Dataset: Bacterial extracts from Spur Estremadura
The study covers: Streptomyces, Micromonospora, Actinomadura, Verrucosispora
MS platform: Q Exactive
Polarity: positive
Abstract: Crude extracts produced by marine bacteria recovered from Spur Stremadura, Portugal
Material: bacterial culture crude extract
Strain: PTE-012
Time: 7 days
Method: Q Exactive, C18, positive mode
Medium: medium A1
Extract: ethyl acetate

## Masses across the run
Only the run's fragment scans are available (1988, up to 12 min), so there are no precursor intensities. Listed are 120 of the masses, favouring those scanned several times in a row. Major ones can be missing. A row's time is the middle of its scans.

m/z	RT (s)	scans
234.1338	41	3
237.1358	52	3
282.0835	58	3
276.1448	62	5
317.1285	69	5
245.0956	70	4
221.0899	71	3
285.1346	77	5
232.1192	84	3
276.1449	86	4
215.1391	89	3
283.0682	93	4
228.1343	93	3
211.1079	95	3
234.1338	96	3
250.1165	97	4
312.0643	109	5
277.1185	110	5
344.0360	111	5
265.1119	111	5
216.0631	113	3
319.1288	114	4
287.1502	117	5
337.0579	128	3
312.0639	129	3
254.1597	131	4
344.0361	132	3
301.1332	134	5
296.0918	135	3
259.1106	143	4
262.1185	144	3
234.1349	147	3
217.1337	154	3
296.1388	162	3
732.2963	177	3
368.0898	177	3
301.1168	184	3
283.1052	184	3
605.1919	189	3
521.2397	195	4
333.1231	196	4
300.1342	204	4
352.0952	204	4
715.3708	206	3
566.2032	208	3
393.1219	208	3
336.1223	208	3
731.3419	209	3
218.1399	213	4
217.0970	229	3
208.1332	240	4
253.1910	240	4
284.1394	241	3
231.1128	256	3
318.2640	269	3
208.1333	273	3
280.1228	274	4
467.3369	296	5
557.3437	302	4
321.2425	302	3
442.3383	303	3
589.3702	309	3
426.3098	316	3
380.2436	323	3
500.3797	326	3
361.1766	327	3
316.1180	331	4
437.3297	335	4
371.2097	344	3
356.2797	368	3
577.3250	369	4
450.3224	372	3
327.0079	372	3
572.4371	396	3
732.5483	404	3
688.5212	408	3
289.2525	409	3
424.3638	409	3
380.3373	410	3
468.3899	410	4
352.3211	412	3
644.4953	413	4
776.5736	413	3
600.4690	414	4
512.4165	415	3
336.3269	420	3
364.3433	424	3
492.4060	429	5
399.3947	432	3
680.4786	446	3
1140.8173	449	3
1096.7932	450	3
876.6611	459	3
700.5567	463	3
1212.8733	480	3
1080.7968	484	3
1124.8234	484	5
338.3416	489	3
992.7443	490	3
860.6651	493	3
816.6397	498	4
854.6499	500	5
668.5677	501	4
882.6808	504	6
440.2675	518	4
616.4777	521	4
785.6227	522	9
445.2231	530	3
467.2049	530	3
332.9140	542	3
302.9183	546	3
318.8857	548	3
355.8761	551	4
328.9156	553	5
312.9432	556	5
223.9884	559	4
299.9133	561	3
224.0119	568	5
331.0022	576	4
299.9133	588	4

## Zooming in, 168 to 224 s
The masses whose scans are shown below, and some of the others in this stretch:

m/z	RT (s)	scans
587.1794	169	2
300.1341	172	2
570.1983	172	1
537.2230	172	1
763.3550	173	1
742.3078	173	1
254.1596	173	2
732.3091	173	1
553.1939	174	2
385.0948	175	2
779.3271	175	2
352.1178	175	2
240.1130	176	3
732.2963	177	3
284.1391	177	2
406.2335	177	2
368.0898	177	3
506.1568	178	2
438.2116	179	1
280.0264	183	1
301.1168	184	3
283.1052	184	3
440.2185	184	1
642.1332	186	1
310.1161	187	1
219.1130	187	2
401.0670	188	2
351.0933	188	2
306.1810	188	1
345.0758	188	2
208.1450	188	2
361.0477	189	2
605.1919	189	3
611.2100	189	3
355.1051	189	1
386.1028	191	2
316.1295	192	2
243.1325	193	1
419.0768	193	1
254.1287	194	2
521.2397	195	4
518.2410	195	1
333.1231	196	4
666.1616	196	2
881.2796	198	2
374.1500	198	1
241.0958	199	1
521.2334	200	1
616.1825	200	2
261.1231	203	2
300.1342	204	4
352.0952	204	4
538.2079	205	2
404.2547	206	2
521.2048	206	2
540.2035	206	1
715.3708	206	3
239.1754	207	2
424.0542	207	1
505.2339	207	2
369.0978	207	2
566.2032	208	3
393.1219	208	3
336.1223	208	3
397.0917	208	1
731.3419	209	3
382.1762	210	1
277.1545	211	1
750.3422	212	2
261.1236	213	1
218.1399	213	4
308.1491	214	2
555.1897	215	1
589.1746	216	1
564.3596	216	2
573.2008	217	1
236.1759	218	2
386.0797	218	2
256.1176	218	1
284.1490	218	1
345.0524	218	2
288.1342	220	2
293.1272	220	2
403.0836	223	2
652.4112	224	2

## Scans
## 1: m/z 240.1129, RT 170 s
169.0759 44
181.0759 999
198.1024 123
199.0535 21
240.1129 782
Ion C14H14N3O+, likely [M+H]+ of C14H13N3O; structure open. (p = 0.97).
Peak formulas, by exact mass: 169.0759 = C11H9N2+ | 181.0759 = C12H9N2+ | 198.1024 = C12H12N3+ | 240.1129 = C14H14N3O+ precursor
Chance of each structure for C14H13N3O [M+H]+: CC(=O)NCc1nccc2c1[nH]c1ccccc12 (in silico), p=0.10 | N-(4-quinoxalin-6-ylbut-3-ynyl)acetamide, CC(=O)NCCC#Cc1ccc2nccnc2c1, p=0.05 | N-(4-quinoxalin-2-ylbut-3-ynyl)acetamide, CC(=O)NCCC#Cc1cnc2ccccc2n1, p=0.04 | not listed, p=0.81

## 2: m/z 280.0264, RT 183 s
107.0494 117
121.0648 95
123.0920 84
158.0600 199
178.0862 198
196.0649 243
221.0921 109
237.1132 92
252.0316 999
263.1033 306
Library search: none. Formula: undetermined. Neutral losses: CO to 252.0316.

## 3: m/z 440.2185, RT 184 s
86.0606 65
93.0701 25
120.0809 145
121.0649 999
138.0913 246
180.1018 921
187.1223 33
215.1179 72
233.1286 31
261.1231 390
Ion C24H30N3O5+, likely [M+H]+ of C24H29N3O5; structure open. (p = 0.75).
Peak formulas, by exact mass: 86.0606 = C4H8NO+ | 120.0809 = C8H10N+ | 121.0649 = C8H9O+ | 138.0913 = C8H12NO+ | 180.1018 = C10H14NO2+ | 215.1179 = C13H15N2O+ | 261.1231 = C14H17N2O3+

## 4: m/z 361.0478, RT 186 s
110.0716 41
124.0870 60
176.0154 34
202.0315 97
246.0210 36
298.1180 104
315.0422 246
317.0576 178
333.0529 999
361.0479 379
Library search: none. Formula: undetermined. Neutral losses: CO to 333.0529, CO2 to 317.0576, CH2O2 to 315.0422.

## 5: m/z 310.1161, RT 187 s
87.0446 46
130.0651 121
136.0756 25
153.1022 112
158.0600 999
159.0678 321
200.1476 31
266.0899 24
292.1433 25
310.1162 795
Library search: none. Candidate ion formulas, none certain: C10H21N3O6P+, score 0.10. Small ions: 130.0651 C9H8N+.

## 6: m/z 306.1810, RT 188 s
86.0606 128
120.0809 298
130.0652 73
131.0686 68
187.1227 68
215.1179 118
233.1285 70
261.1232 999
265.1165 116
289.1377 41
Tentative composition C16H24N3O3+. (p = 0.57).
Peak formulas, by exact mass: 86.0606 = C4H8NO+ | 120.0809 = C8H10N+ | 130.0652 = C9H8N+ | 187.1227 = C12H15N2+ | 215.1179 = C13H15N2O+ | 233.1285 = C13H17N2O2+ | 261.1232 = C14H17N2O3+

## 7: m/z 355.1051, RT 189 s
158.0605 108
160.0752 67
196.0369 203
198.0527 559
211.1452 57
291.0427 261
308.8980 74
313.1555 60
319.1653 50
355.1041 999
Ion C20H16N2NaO3+, likely [M+Na]+ of C20H16N2O3; structure open. This ion alone may not settle the call. (p = 0.78).
Peak formulas, by exact mass: 158.0605 = C10H8NO+ | 160.0752 = C10H10NO+ | 196.0369 = C10H7NNaO2+ | 198.0527 = C10H9NNaO2+ | 355.1041 = C20H16N2NaO3+ precursor

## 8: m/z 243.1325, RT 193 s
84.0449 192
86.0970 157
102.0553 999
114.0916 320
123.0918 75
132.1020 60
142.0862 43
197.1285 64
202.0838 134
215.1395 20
Tentative composition C11H19N2O4+. (p = 0.74).
Peak formulas, by exact mass: 84.0449 = C4H6NO+ | 86.0970 = C5H12N+ | 102.0553 = C4H8NO2+ | 114.0916 = C6H12NO+ | 123.0918 = C7H11N2+ | 132.1020 = C6H14NO2+ | 142.0862 = C7H12NO2+ | 197.1285 = C10H17N2O2+

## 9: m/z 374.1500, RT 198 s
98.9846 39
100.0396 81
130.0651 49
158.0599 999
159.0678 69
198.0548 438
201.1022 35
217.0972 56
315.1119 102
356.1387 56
Tentative composition C22H20N3O3+. (p = 0.69).
Peak formulas, by exact mass: 100.0396 = C4H6NO2+ | 130.0651 = C9H8N+ | 158.0599 = C10H8NO+ | 198.0548 = C12H8NO2+ | 217.0972 = C12H13N2O2+ | 315.1119 = C20H15N2O2+ | 356.1387 = C22H18N3O2+

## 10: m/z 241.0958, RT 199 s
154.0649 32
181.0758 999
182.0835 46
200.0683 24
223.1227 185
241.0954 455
Ion C12H14N2NaO2+, likely [M+Na]+ of C12H14N2O2; structure open. This ion alone may not settle the call. (p = 0.72).
Peak formulas, by exact mass: 181.0758 = C12H9N2+ | 241.0954 = C12H14N2NaO2+ precursor

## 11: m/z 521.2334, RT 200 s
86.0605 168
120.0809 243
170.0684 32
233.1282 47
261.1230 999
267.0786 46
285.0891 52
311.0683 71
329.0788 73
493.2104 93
Possibly a dimer of the ion at 261.1230. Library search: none. Formula: undetermined. Small ions: 120.0809 C8H10N+, 86.0605 C4H8NO+. Possible markers: 120.0809 (phenylalanine immonium).

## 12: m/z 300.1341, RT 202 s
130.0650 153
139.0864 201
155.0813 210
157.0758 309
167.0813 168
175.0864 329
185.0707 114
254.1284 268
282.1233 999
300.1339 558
Composition C16H18N3O3+; not identified further. (p = 1.00). Likely class: Indoles and derivatives.
Peak formulas, by exact mass: 130.0650 = C9H8N+ | 139.0864 = C7H11N2O+ | 155.0813 = C7H11N2O2+ | 157.0758 = C10H9N2+ | 167.0813 = C8H11N2O2+ | 175.0864 = C10H11N2O+ | 185.0707 = C11H9N2O+ | 254.1284 = C15H16N3O+ | 282.1233 = C16H16N3O2+ | 300.1339 = C16H18N3O3+ precursor

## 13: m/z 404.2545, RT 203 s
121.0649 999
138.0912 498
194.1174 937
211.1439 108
Tentative composition C22H34N3O4+. This ion alone may not settle the call. (p = 0.68).
Peak formulas, by exact mass: 121.0649 = C8H9O+ | 138.0912 = C8H12NO+ | 194.1174 = C11H16NO2+ | 211.1439 = C11H19N2O2+

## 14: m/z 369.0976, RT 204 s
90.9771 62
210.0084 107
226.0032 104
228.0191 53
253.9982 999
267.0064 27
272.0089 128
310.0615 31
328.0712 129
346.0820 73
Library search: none. Formula: undetermined.

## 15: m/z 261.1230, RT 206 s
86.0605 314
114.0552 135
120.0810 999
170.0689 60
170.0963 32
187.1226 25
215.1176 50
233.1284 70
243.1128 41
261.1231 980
Composition C14H17N2O3+; not identified further. (p = 1.00). Likely class: Carboxylic acids and derivatives.
Peak formulas, by exact mass: 86.0605 = C4H8NO+ | 114.0552 = C5H8NO2+ | 120.0810 = C8H10N+ | 215.1176 = C13H15N2O+ | 233.1284 = C13H17N2O2+ | 243.1128 = C14H15N2O2+ | 261.1231 = C14H17N2O3+ precursor

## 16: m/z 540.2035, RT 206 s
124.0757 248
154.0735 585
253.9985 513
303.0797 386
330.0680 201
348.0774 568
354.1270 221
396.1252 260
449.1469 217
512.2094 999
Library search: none. Formula: undetermined. Neutral losses: CO to 512.2094.

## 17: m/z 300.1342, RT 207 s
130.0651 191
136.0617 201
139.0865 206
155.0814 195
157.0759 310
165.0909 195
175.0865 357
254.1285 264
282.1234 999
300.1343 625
Composition C16H18N3O3+; not identified further. (p = 1.00). Likely class: Indoles and derivatives.
Peak formulas, by exact mass: 130.0651 = C9H8N+ | 139.0865 = C7H11N2O+ | 155.0814 = C7H11N2O2+ | 157.0759 = C10H9N2+ | 165.0909 = C10H13O2+ | 175.0865 = C10H11N2O+ | 254.1285 = C15H16N3O+ | 282.1234 = C16H16N3O2+ | 300.1343 = C16H18N3O3+ precursor

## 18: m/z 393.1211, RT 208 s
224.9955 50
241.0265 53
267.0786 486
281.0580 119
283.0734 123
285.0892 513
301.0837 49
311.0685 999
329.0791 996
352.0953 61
Reads as iron adduct ion (FeC18H27NO5+). (p = 0.68)

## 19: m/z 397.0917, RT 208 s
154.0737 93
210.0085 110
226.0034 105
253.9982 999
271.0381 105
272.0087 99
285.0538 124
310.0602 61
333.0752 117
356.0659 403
Reads as iron adduct ion (FeC17H25O7+). (p = 0.53)

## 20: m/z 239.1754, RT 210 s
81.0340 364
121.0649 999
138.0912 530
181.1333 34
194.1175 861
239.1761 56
Ion C13H23N2O2+, likely [M+NH4]+ of C13H19NO2; structure open. (p = 0.86). Likely class: Phenols.
Peak formulas, by exact mass: 81.0340 = C5H5O+ | 121.0649 = C8H9O+ | 138.0912 = C8H12NO+ | 194.1175 = C11H16NO2+ | 239.1761 = C13H23N2O2+ precursor
Chance of each structure for C13H19NO2 [M+NH4]+: CCC(C)C(=O)NCCc1ccc(O)cc1, p=0.13 | C5:0 Tyramine, CCCCC(=O)NCCc1ccc(O)cc1, p=0.08 | N-[2-(4-hydroxyphenyl)ethyl]-3-methylbutanamide, CC(C)CC(=O)NCCc1ccc(O)cc1, p=0.06 | not listed, p=0.73

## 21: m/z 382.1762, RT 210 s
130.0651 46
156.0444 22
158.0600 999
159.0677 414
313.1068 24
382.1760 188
Ion C21H24N3O4+, likely [M+H]+ of C21H23N3O4; structure open. (p = 0.83).
Peak formulas, by exact mass: 130.0651 = C9H8N+ | 158.0600 = C10H8NO+ | 159.0677 = C10H9NO+• | 382.1760 = C21H24N3O4+ precursor
Chance of each structure for C21H23N3O4 [M+H]+: COc1ccc(C(=O)NCCNC(=O)c2cn(C)c3ccccc23)cc1OC, p=0.12 | not listed, p=0.88

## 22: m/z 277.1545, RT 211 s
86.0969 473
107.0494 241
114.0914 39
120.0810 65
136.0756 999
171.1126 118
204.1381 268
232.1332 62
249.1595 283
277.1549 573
Neutral formula C15H20N2O3 ([M+H]+); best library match Cyclo(Tyr-Leu), SMILES C(C)(C)CC1NC(=O)C(Cc2ccc(O)cc2)NC1=O. A positional isomer or stereoisomer could give the same spectrum. Compound class: Organic acids and derivatives > Carboxylic acids and derivatives.
Peak formulas, by exact mass: 86.0969 = C5H12N+ | 107.0494 = C7H7O+ | 114.0914 = C6H12NO+ | 136.0756 = C8H10NO+ | 171.1126 = C8H15N2O2+ | 204.1381 = C13H18NO+ | 232.1332 = C14H18NO2+ | 249.1595 = C14H21N2O2+ | 277.1549 = C15H21N2O3+ precursor

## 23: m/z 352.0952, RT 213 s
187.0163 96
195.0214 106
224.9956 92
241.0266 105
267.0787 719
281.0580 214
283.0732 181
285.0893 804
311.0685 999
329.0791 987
Reads as iron adduct ion (FeC14H22N3O4+). (p = 0.89)

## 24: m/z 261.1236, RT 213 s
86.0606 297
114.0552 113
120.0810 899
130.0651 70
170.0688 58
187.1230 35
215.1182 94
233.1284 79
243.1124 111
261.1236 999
Formula C14H16N2O3, ion [M+H]+. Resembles cyclo(-L-Phe-D-6-Hyp) (O=C1C(Cc2ccccc2)NC(=O)C2(O)CCCN12) but not peak for peak; possibly an isomer. The isomer cyclo(Phe-4-Hyp) (O=C1NC(Cc2ccccc2)C(=O)N2CC(O)CC12) fits about as well. Belongs to Organic acids and derivatives / Carboxylic acids and derivatives.
Peak formulas, by exact mass: 86.0606 = C4H8NO+ | 114.0552 = C5H8NO2+ | 120.0810 = C8H10N+ | 130.0651 = C9H8N+ | 187.1230 = C12H15N2+ | 215.1182 = C13H15N2O+ | 261.1236 = C14H17N2O3+ precursor

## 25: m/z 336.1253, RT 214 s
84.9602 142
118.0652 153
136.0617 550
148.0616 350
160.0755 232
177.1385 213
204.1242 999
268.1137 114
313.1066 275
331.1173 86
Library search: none. Formula: undetermined. Small ions: 118.0652 C8H8N+.

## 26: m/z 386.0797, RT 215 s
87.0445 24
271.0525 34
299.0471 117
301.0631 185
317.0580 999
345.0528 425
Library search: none. Candidate ion formulas, none certain: C18H16N3O5S+, score 0.46; C19H17NO6P+, score 0.09.

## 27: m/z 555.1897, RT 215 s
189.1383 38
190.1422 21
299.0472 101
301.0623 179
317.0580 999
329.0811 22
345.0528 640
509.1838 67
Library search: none. Candidate ion formulas, none certain: C29H32ClN2O7+, score 0.12.

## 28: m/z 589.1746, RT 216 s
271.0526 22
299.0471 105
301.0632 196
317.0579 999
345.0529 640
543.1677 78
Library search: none. Formula: undetermined.

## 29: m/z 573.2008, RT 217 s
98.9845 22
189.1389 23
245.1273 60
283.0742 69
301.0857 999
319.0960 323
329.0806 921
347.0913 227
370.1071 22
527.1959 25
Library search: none. Candidate ion formulas, none certain: C35H29N2O6+, score 0.31; C27H33N4O8S+, score 0.12.

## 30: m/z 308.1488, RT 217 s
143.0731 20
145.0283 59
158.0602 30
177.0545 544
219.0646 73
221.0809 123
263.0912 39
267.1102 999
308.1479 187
Composition C16H22NO5+; not identified further. (p = 0.97). Likely class: Cinnamic acids and derivatives.
Peak formulas, by exact mass: 145.0283 = C9H5O2+ | 177.0545 = C10H9O3+ | 219.0646 = C12H11O4+ | 221.0809 = C12H13O4+ | 267.1102 = C13H17NO5+• | 308.1479 = C16H22NO5+ precursor

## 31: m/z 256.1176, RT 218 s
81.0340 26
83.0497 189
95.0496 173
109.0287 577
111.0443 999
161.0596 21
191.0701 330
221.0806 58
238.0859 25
[M+NH4]+ of C12H14O5; best candidate, uncertain: OCc1ccc(COCc2ccc(CO)o2)o1. (p = 0.69).
Peak formulas, by exact mass: 83.0497 = C5H7O+ | 95.0496 = C6H7O+ | 109.0287 = C6H5O2+ | 111.0443 = C6H7O2+ | 191.0701 = C11H11O3+ | 221.0806 = C12H13O4+
Chance of each structure for C12H14O5 [M+NH4]+: OCc1ccc(COCc2ccc(CO)o2)o1, p=0.69 | not listed, p=0.31

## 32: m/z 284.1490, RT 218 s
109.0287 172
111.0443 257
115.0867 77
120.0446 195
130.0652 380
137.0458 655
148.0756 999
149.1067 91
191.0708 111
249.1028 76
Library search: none. Formula: undetermined. Small ions: 149.1067 C9H13N2+, 115.0867 C5H11N2O+, 111.0443 C6H7O2+, 109.0287 C6H5O2+.

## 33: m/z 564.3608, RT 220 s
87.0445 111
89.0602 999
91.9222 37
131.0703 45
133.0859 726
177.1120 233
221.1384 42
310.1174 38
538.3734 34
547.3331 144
Formula C24H50O13, ion [M+NH4]+. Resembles dodecaethylene glycol (C(COCCO)OCCOCCOCCOCCOCCOCCOCCOCCOCCOCCO) but not peak for peak; possibly an isomer. Class: Organic oxygen compounds / Organooxygen compounds.
Peak formulas, by exact mass: 87.0445 = C4H7O2+ | 89.0602 = C4H9O2+ | 131.0703 = C6H11O3+ | 133.0859 = C6H13O3+ | 177.1120 = C8H17O4+ | 221.1384 = C10H21O5+ | 547.3331 = C24H51O13+

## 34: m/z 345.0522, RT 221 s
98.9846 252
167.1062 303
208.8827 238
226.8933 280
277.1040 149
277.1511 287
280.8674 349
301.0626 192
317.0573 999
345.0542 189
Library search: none. Formula: undetermined. Neutral losses: CO to 317.0573, CO2 to 301.0626.

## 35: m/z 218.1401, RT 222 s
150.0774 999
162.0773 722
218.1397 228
[M+H]+ of C11H15N5; best candidate, uncertain: 9-methyl-N-(3-methylbut-2-enyl)purin-6-amine, CC(C)=CCNc1ncnc2c1ncn2C. (p = 0.51).
Peak formulas, by exact mass: 150.0774 = C6H8N5+ | 162.0773 = C7H8N5+ | 218.1397 = C11H16N5+ precursor
Chance of each structure for C11H15N5 [M+H]+: 9-methyl-N-(3-methylbut-2-enyl)purin-6-amine, CC(C)=CCNc1ncnc2c1ncn2C, p=0.51 | CC(C)=CCNc1ncnc2c1cnn2C, p=0.07 | 7-methyl-N-(3-methylbut-2-enyl)purin-6-amine, CC(C)=CCNc1ncnc2ncn(C)c12, p=0.07 | not listed, p=0.35

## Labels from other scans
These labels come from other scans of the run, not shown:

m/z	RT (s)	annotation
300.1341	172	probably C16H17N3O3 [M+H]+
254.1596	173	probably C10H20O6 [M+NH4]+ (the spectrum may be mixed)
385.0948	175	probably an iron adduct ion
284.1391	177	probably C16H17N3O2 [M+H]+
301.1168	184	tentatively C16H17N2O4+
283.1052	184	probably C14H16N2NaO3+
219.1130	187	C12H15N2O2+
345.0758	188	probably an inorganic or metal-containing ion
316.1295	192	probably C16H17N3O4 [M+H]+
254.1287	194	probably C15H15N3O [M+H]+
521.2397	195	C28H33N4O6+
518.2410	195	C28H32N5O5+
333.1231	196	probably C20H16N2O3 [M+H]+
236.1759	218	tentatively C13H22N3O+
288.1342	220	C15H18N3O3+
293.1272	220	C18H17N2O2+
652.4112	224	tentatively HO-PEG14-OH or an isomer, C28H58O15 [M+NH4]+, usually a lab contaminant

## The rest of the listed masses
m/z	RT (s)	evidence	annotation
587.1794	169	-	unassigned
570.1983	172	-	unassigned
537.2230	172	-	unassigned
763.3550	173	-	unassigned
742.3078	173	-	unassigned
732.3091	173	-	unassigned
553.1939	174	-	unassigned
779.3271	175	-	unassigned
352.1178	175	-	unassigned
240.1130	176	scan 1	probably C14H13N3O [M+H]+
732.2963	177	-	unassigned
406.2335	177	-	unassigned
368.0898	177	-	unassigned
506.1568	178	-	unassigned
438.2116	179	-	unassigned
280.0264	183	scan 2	unassigned
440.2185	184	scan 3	probably C24H29N3O5 [M+H]+
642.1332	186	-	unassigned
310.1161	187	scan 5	unassigned
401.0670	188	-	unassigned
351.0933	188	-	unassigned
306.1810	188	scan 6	tentatively C16H24N3O3+
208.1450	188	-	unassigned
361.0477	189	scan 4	unassigned
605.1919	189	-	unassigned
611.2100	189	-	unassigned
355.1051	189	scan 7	probably C20H16N2O3 [M+Na]+
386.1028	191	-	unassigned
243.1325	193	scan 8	tentatively C11H19N2O4+
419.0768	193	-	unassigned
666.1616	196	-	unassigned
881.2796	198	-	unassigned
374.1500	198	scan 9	tentatively C22H20N3O3+
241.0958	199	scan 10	probably C12H14N2O2 [M+Na]+
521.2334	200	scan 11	unassigned
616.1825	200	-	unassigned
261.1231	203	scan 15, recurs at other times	C14H17N2O3+ (perhaps background, or a peak's tail)
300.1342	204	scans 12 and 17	C16H18N3O3+
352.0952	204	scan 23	probably an iron adduct ion
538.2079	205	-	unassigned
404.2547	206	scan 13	tentatively C22H34N3O4+
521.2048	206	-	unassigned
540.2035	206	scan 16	unassigned
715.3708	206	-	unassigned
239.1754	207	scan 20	probably C13H19NO2 [M+NH4]+
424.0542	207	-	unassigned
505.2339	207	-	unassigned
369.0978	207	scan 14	unassigned
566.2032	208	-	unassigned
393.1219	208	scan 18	probably an iron adduct ion
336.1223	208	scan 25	unassigned
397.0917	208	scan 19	probably an iron adduct ion
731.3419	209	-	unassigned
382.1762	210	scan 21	probably C21H23N3O4 [M+H]+
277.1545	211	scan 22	putatively Cyclo(Tyr-Leu) or an isomer, C15H20N2O3 [M+H]+
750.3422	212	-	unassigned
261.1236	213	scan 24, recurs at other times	tentatively cyclo(-L-Phe-D-6-Hyp) or an isomer, C14H16N2O3 [M+H]+ (perhaps background, or a peak's tail)
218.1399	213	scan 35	tentatively 9-methyl-N-(3-methylbut-2-enyl)purin-6-amine, C11H15N5 [M+H]+
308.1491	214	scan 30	C16H22NO5+
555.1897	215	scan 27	unassigned
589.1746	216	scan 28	unassigned
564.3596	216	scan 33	tentatively dodecaethylene glycol or an isomer, C24H50O13 [M+NH4]+, usually a lab contaminant
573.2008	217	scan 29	unassigned
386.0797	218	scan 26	unassigned
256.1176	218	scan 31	tentatively OCc1ccc(COCc2ccc(CO)o2)o1, C12H14O5 [M+NH4]+
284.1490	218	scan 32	unassigned
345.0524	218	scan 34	unassigned
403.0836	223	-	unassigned